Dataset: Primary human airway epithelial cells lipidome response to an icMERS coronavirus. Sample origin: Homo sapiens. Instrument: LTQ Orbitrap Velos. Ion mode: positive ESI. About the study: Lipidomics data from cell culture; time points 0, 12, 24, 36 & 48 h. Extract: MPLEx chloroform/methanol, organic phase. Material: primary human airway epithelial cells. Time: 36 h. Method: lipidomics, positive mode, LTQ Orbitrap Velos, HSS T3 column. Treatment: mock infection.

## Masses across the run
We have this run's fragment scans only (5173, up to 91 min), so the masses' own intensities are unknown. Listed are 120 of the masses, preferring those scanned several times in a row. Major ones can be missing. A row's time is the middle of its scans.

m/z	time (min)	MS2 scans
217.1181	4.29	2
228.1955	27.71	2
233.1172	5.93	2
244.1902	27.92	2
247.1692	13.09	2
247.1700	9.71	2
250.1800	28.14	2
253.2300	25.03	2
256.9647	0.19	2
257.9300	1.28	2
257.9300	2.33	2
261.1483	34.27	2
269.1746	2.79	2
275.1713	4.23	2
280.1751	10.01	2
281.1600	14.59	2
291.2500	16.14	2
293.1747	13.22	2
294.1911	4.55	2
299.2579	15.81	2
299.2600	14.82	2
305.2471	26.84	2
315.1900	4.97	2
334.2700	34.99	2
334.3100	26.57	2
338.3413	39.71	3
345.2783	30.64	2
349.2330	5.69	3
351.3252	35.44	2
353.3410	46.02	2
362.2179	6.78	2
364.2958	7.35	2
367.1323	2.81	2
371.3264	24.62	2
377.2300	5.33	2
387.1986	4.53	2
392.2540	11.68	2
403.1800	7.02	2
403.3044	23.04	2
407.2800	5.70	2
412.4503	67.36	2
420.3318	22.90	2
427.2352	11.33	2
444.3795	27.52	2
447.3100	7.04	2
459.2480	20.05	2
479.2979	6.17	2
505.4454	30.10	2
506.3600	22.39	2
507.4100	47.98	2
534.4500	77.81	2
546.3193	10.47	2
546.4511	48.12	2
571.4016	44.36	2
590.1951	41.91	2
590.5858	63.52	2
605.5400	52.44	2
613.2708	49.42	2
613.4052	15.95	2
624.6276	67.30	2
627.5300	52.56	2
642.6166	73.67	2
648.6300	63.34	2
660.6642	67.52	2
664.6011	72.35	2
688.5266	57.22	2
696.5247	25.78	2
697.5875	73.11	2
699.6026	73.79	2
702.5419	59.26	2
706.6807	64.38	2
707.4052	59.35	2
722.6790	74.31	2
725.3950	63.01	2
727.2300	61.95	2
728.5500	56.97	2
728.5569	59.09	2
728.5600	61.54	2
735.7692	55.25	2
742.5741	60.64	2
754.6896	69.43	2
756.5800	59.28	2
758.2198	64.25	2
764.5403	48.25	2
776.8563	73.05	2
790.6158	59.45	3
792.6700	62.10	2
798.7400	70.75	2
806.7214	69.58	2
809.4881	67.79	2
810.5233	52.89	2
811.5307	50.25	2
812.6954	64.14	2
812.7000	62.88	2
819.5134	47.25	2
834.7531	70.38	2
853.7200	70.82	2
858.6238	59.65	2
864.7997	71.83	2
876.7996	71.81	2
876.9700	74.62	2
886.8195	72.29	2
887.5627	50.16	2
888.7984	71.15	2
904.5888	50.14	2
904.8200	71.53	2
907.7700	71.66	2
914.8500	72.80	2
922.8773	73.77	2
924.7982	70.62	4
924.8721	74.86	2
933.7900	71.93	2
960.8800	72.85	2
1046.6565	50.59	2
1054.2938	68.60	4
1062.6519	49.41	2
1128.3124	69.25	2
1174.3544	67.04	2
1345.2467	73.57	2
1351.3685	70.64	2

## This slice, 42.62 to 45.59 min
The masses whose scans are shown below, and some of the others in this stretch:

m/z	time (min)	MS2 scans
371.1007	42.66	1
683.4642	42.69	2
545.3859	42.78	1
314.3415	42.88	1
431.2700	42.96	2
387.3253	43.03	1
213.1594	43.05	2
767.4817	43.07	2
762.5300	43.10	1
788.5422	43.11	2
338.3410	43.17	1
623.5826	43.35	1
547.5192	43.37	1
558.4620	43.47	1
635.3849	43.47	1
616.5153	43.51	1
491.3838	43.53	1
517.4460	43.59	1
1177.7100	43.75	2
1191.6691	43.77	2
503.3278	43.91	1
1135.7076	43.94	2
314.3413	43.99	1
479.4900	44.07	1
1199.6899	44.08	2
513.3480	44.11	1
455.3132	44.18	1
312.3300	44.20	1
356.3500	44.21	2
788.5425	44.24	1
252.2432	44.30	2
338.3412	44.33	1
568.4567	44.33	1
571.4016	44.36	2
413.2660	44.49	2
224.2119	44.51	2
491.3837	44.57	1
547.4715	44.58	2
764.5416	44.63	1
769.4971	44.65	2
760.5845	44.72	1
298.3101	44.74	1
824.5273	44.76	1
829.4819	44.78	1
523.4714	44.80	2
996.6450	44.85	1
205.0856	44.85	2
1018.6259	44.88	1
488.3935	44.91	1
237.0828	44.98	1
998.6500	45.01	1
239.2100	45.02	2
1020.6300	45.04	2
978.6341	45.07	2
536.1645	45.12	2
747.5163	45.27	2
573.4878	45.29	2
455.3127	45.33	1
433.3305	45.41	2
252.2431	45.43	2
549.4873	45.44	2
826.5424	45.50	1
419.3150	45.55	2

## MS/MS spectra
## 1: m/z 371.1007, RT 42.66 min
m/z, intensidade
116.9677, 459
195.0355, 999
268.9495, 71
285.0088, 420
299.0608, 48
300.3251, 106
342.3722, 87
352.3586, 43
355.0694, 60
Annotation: Likely siloxane background ion. A better scan would help confirm this.

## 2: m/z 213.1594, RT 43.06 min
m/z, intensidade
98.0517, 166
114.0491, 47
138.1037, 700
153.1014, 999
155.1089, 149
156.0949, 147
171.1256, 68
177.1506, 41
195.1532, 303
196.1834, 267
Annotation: Likely formula C11H20N2O2 ([M+H]+, ion C11H21N2O2+).
Fragment ions:
- 153.1014: C8H13N2O+ loss of C3H8O

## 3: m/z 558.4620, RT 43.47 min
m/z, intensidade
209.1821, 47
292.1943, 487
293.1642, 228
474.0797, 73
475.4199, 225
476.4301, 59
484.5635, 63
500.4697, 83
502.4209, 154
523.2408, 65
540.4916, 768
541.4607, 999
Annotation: Likely formula C34H59N3O3 ([M+H]+, ion C34H60N3O3+). A better scan would help confirm this.
Fragment ions:
- 292.1943: C20H24N2+•
- 293.1642: C19H21N2O+
- 541.4607: C34H59N3O2+•

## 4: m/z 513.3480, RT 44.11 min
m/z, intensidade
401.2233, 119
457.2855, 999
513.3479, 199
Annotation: Ion formula probably C32H50O3P+.
Structure candidates for C32H49O3P [M+H]+, most likely first:
- CC(C)COp1oc2c(C(C)(C)C)cc(C(C)(C)C)cc2c2cc(C(C)(C)C)cc(C(C)(C)C)c2o1 (0.12)
- CCCCOp1oc2c(C(C)(C)C)cc(C(C)(C)C)cc2c2cc(C(C)(C)C)cc(C(C)(C)C)c2o1 (in silico) (0.08)
- CC(C)COp1oc2c(CC(C)C)cc(CC(C)C)cc2c2cc(CC(C)C)cc(CC(C)C)c2o1 (0.04)
- other (0.76)
Fragment ions:
- 401.2233: C24H34O3P+
- 457.2855: C28H42O3P+ loss of C4H8
- 513.3479: C32H50O3P+ precursor

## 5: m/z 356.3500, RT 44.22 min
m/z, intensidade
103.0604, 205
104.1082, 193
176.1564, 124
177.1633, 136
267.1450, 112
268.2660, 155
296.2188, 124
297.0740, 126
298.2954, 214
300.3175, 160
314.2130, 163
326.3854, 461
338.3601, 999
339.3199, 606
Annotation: Ion formula probably C22H46NO2+. A better scan would help confirm this.

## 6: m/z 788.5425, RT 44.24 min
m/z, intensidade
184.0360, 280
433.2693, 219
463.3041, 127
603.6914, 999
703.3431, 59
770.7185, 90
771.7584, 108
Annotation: Ion formula probably C42H79NO10P+. Much of the strong signal is not assigned to this ion.

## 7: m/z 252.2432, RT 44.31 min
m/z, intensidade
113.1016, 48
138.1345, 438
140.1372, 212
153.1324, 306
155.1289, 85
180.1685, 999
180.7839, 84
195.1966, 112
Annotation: Ion formula probably C15H30N3+. A better scan would help confirm this. Much of the strong signal is not assigned to this ion.

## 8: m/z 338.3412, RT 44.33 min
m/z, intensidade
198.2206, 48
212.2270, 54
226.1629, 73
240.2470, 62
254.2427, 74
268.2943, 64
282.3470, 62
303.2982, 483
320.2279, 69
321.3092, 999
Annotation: Ion formula probably C22H44NO+. A better scan would help confirm this. Much of the strong signal is not assigned to this ion.

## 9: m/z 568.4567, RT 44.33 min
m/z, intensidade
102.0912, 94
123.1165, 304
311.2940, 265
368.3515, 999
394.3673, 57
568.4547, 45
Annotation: Likely formula C33H61NO6 ([M+H]+, ion C33H62NO6+).
Structure candidates for C33H61NO6 [M+H]+, most likely first:
- CCCCCCCCCCCCCCCCCC(=O)OCCN1C(C)(C)CC(OC(=O)CCC(=O)O)CC1(C)C (in silico) (0.22)
- other (0.78)
Fragment ions:
- 102.0912: C5H12NO+
- 123.1165: C9H15+
- 311.2940: C20H39O2+
- 368.3515: C23H46NO2+
- 394.3673: C25H48NO2+
- 568.4547: C33H62NO6+ precursor

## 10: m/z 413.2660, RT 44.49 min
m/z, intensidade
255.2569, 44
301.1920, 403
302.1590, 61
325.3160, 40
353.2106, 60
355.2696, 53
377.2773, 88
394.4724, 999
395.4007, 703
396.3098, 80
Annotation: The ion is C24H38NaO4+. A better scan would help confirm this. Much of the strong signal is not assigned to this ion.

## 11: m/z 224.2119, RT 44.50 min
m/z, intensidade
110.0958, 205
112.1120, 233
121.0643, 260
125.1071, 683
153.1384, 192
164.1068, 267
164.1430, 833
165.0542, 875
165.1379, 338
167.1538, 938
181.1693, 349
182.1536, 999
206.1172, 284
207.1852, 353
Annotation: Ion formula probably C13H26N3+. The call may need more than this one scan.
Fragment ions:
- 110.0958: C7H12N+
- 112.1120: C7H14N+
- 125.1071: C7H13N2+ loss of C6H13N
- 153.1384: C9H17N2+ loss of C4H9N
- 164.1430: C11H18N+ loss of C2H8N2
- 165.1379: C10H17N2+ loss of C3H9N
- 167.1538: C10H19N2+ loss of C3H7N
- 181.1693: C11H21N2+ loss of C2H5N
- 207.1852: C13H23N2+ loss of NH3

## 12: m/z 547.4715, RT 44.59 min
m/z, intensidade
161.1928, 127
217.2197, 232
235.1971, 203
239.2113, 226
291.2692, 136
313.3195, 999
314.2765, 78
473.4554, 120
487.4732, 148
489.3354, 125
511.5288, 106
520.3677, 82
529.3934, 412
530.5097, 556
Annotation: The ion is C35H63O4+. A better scan would help confirm this. Much of the strong signal is not assigned to this ion.

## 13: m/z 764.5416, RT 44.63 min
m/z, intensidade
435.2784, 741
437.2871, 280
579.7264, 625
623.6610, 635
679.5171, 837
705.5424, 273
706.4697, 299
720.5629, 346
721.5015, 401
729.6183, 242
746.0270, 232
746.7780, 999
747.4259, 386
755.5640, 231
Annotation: Ion formula probably C40H79NO10P+.

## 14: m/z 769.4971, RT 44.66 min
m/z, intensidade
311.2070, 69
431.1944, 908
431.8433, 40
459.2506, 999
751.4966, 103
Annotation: Ion formula probably C40H75NaO10P+. Another ion of the same compound would help confirm this.

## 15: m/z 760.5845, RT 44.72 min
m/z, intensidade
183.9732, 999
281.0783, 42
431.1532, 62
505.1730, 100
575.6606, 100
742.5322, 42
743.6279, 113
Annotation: Ion formula probably C42H83NO8P+. Much of the strong signal is not assigned to this ion.

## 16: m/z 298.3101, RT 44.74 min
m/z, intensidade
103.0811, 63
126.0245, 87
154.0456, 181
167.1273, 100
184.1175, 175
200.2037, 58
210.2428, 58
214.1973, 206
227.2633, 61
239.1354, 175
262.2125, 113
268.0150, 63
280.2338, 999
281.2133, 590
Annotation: Ion formula probably C19H40NO+.

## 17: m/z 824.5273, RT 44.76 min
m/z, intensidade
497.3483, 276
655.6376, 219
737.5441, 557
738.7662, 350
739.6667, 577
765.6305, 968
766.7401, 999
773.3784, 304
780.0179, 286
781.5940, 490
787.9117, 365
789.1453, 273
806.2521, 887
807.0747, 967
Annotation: Ion formula probably C41H79NO13P+. Another ion of the same compound would help confirm this. Much of the strong signal is not assigned to this ion.

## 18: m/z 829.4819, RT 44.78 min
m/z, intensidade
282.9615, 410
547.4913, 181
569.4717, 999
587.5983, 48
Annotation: Likely the lipid PI 32:2 (C41H75O13P, [M+Na]+). A better scan would help confirm this.
Fragment ions:
- 547.4913: C32H67O6+
- 569.4717: C32H66NaO6+

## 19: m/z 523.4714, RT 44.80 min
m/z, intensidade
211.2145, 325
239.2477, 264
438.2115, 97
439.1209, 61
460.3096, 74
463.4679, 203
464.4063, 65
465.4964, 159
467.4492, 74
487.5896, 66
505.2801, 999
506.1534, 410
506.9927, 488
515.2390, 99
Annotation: The ion is C33H63O4+. A better scan would help confirm this. Much of the strong signal is not assigned to this ion.

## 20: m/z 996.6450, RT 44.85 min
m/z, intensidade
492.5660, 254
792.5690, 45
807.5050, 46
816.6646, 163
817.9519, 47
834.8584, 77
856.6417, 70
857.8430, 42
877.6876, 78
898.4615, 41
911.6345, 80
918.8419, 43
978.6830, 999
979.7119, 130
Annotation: Ion formula probably C50H94NO18+. Another ion of the same compound would help confirm this. Much of the strong signal is not assigned to this ion.

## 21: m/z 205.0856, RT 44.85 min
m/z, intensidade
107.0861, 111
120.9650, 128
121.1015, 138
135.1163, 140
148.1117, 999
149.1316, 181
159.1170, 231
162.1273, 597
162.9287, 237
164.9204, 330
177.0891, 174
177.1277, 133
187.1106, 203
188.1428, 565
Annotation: Ion formula probably C12H13O3+. The call may need more than this one scan.

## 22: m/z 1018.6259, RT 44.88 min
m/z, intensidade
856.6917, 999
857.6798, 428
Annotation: Ion formula probably C50H93NNaO18+. A better scan would help confirm this.

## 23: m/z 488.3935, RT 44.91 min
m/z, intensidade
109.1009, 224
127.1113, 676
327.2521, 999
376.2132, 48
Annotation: Ion formula probably C27H54NO6+.
Fragment ions:
- 109.1009: C8H13+
- 127.1113: C8H15O+
- 327.2521: C19H35O4+

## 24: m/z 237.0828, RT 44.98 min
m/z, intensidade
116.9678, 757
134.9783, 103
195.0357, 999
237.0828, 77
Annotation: Likely inorganic or metal-containing ion.

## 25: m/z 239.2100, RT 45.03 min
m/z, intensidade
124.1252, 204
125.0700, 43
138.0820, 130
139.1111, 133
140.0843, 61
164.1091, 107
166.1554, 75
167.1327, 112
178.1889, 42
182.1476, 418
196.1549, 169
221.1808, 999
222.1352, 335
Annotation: The ion is C14H27N2O+. A better scan would help confirm this. Much of the strong signal is not assigned to this ion.

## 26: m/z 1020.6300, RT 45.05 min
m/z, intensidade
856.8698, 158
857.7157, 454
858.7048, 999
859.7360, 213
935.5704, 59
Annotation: Ion formula probably C50H93NNaO18+. The selected precursor is its M+2 isotope peak.

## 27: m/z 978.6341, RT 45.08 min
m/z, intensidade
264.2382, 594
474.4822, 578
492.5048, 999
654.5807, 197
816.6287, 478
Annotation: The ion is C50H92NO17+. A better scan would help confirm this. Much of the strong signal is not assigned to this ion.

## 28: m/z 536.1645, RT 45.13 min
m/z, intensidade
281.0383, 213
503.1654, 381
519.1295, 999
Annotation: Likely siloxane background ion. A better scan would help confirm this.

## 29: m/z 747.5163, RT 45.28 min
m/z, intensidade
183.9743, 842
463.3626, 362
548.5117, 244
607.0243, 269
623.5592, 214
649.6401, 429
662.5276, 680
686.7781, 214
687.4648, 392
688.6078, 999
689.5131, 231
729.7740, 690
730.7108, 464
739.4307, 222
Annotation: Ion formula probably C40H76O10P+. Another ion of the same compound would help confirm this.

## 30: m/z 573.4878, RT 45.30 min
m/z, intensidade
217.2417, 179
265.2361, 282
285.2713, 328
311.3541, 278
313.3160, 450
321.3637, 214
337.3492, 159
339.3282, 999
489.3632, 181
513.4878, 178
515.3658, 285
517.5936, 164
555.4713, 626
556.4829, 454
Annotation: Ion formula probably C37H65O4+.

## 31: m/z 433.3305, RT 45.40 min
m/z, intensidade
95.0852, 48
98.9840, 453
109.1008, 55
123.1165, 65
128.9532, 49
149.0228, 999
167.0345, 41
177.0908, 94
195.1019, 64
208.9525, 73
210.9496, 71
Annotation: Ion formula probably C27H45O4+.
Structure candidates for C27H44O4 [M+H]+, most likely first:
- 2-O-decyl 1-O-nonyl benzene-1,2-dicarboxylate, CCCCCCCCCCOC(=O)c1ccccc1C(=O)OCCCCCCCCC (0.16)
- other (0.84)
Fragment ions:
- 95.0852: C7H11+
- 109.1008: C8H13+
- 123.1165: C9H15+
- 149.0228: C8H5O3+
- 167.0345: C8H7O4+
- 177.0908: C11H13O2+
- 195.1019: C11H15O3+

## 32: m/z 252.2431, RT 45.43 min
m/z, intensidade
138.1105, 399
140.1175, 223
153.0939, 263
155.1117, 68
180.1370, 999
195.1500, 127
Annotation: The ion is C15H30N3+. A better scan would help confirm this. Much of the strong signal is not assigned to this ion.

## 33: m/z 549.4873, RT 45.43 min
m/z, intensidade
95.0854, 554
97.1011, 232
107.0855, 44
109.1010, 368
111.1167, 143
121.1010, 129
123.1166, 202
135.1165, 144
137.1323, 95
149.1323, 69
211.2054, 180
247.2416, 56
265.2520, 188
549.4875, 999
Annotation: Likely formula C35H66O5 ([M+H-H2O]+, ion C35H65O4+). Likely class: Glycerolipids.
Fragment ions:
- 95.0854: C7H11+
- 97.1011: C7H13+
- 107.0855: C8H11+
- 109.1010: C8H13+
- 111.1167: C8H15+
- 121.1010: C9H13+
- 123.1166: C9H15+
- 135.1165: C10H15+
- 137.1323: C10H17+
- 149.1323: C11H17+
- 211.2054: C14H27O+
- 247.2416: C18H31+
- 265.2520: C18H33O+
- 549.4875: C35H65O4+ precursor

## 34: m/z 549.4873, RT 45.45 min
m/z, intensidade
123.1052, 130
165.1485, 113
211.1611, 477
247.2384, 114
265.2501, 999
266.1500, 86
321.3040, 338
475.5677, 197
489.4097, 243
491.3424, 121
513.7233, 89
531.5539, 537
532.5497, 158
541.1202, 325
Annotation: The ion is C35H65O4+. A better scan would help confirm this.

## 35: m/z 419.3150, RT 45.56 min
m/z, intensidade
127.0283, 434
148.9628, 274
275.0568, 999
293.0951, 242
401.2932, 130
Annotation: The ion is C26H43O4+. A better scan would help confirm this. Much of the strong signal is not assigned to this ion.

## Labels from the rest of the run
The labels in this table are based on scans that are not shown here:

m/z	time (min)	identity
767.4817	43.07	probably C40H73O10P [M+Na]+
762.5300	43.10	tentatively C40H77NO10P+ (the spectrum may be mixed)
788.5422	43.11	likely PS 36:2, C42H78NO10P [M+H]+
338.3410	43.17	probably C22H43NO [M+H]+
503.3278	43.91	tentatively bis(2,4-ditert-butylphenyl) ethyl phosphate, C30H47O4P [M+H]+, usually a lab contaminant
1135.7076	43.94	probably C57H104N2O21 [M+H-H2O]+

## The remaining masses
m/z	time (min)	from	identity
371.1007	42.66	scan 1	probably a siloxane background ion
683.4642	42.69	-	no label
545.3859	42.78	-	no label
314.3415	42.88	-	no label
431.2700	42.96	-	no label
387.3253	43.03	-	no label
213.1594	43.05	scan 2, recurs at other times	probably C11H20N2O2 [M+H]+ (perhaps background, or a peak's tail)
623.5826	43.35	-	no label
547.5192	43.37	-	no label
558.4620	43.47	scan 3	probably C34H59N3O3 [M+H]+
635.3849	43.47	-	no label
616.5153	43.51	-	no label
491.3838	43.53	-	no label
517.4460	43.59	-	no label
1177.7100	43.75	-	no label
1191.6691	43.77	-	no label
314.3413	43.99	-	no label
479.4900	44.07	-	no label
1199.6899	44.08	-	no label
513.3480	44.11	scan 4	tentatively C32H50O3P+
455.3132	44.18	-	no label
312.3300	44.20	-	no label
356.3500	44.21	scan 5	tentatively C22H46NO2+
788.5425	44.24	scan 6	tentatively C42H79NO10P+ (the spectrum may be mixed)
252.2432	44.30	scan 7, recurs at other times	tentatively C15H30N3+ (the spectrum may be mixed) (perhaps background, or a peak's tail)
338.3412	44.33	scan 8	tentatively C22H44NO+ (the spectrum may be mixed)
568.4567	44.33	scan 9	probably C33H61NO6 [M+H]+
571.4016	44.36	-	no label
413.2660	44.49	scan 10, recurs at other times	probably C24H38NaO4+ (the spectrum may be mixed) (perhaps background, or a peak's tail)
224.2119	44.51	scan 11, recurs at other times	tentatively C13H26N3+ (perhaps background, or a peak's tail)
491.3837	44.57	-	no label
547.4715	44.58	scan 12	probably C35H63O4+ (the spectrum may be mixed)
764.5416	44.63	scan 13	tentatively C40H79NO10P+
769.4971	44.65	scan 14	tentatively C40H75NaO10P+
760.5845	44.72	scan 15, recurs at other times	tentatively C42H83NO8P+ (the spectrum may be mixed) (perhaps background, or a peak's tail)
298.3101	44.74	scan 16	tentatively C19H40NO+
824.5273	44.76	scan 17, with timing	probably [M+NH4]+ of the molecule that gives 829.4819 (likely PI 32:2)
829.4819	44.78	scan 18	likely PI 32:2, C41H75O13P [M+Na]+
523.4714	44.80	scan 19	probably C33H63O4+ (the spectrum may be mixed)
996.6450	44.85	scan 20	tentatively C50H94NO18+ (the spectrum may be mixed)
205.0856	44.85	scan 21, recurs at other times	tentatively C12H13O3+ (perhaps background, or a peak's tail)
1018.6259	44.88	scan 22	tentatively C50H93NNaO18+
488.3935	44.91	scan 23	tentatively C27H54NO6+
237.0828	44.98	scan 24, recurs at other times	probably an inorganic or metal-containing ion (perhaps background, or a peak's tail)
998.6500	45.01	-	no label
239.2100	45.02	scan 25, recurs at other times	probably C14H27N2O+ (the spectrum may be mixed) (perhaps background, or a peak's tail)
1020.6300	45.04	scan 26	perhaps an isotope peak of C50H93NNaO18+
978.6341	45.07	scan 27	probably C50H92NO17+ (the spectrum may be mixed)
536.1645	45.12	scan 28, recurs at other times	probably a siloxane background ion (perhaps background, or a peak's tail)
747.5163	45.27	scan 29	tentatively C40H76O10P+
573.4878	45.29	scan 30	tentatively C37H65O4+
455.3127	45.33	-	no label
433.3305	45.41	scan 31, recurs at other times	tentatively C27H45O4+ (perhaps background, or a peak's tail)
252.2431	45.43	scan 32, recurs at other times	probably C15H30N3+ (the spectrum may be mixed) (perhaps background, or a peak's tail)
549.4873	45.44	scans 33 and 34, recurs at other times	probably C35H66O5 [M+H-H2O]+ (perhaps background, or a peak's tail)
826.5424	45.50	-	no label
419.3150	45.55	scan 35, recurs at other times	probably C26H43O4+ (the spectrum may be mixed) (perhaps background, or a peak's tail)

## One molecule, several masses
- At 44.78 min, 2 masses probably come from one molecule, likely PI 32:2 (C41H75O13P): 829.4819 [M+Na]+ and 824.5273 [M+NH4]+.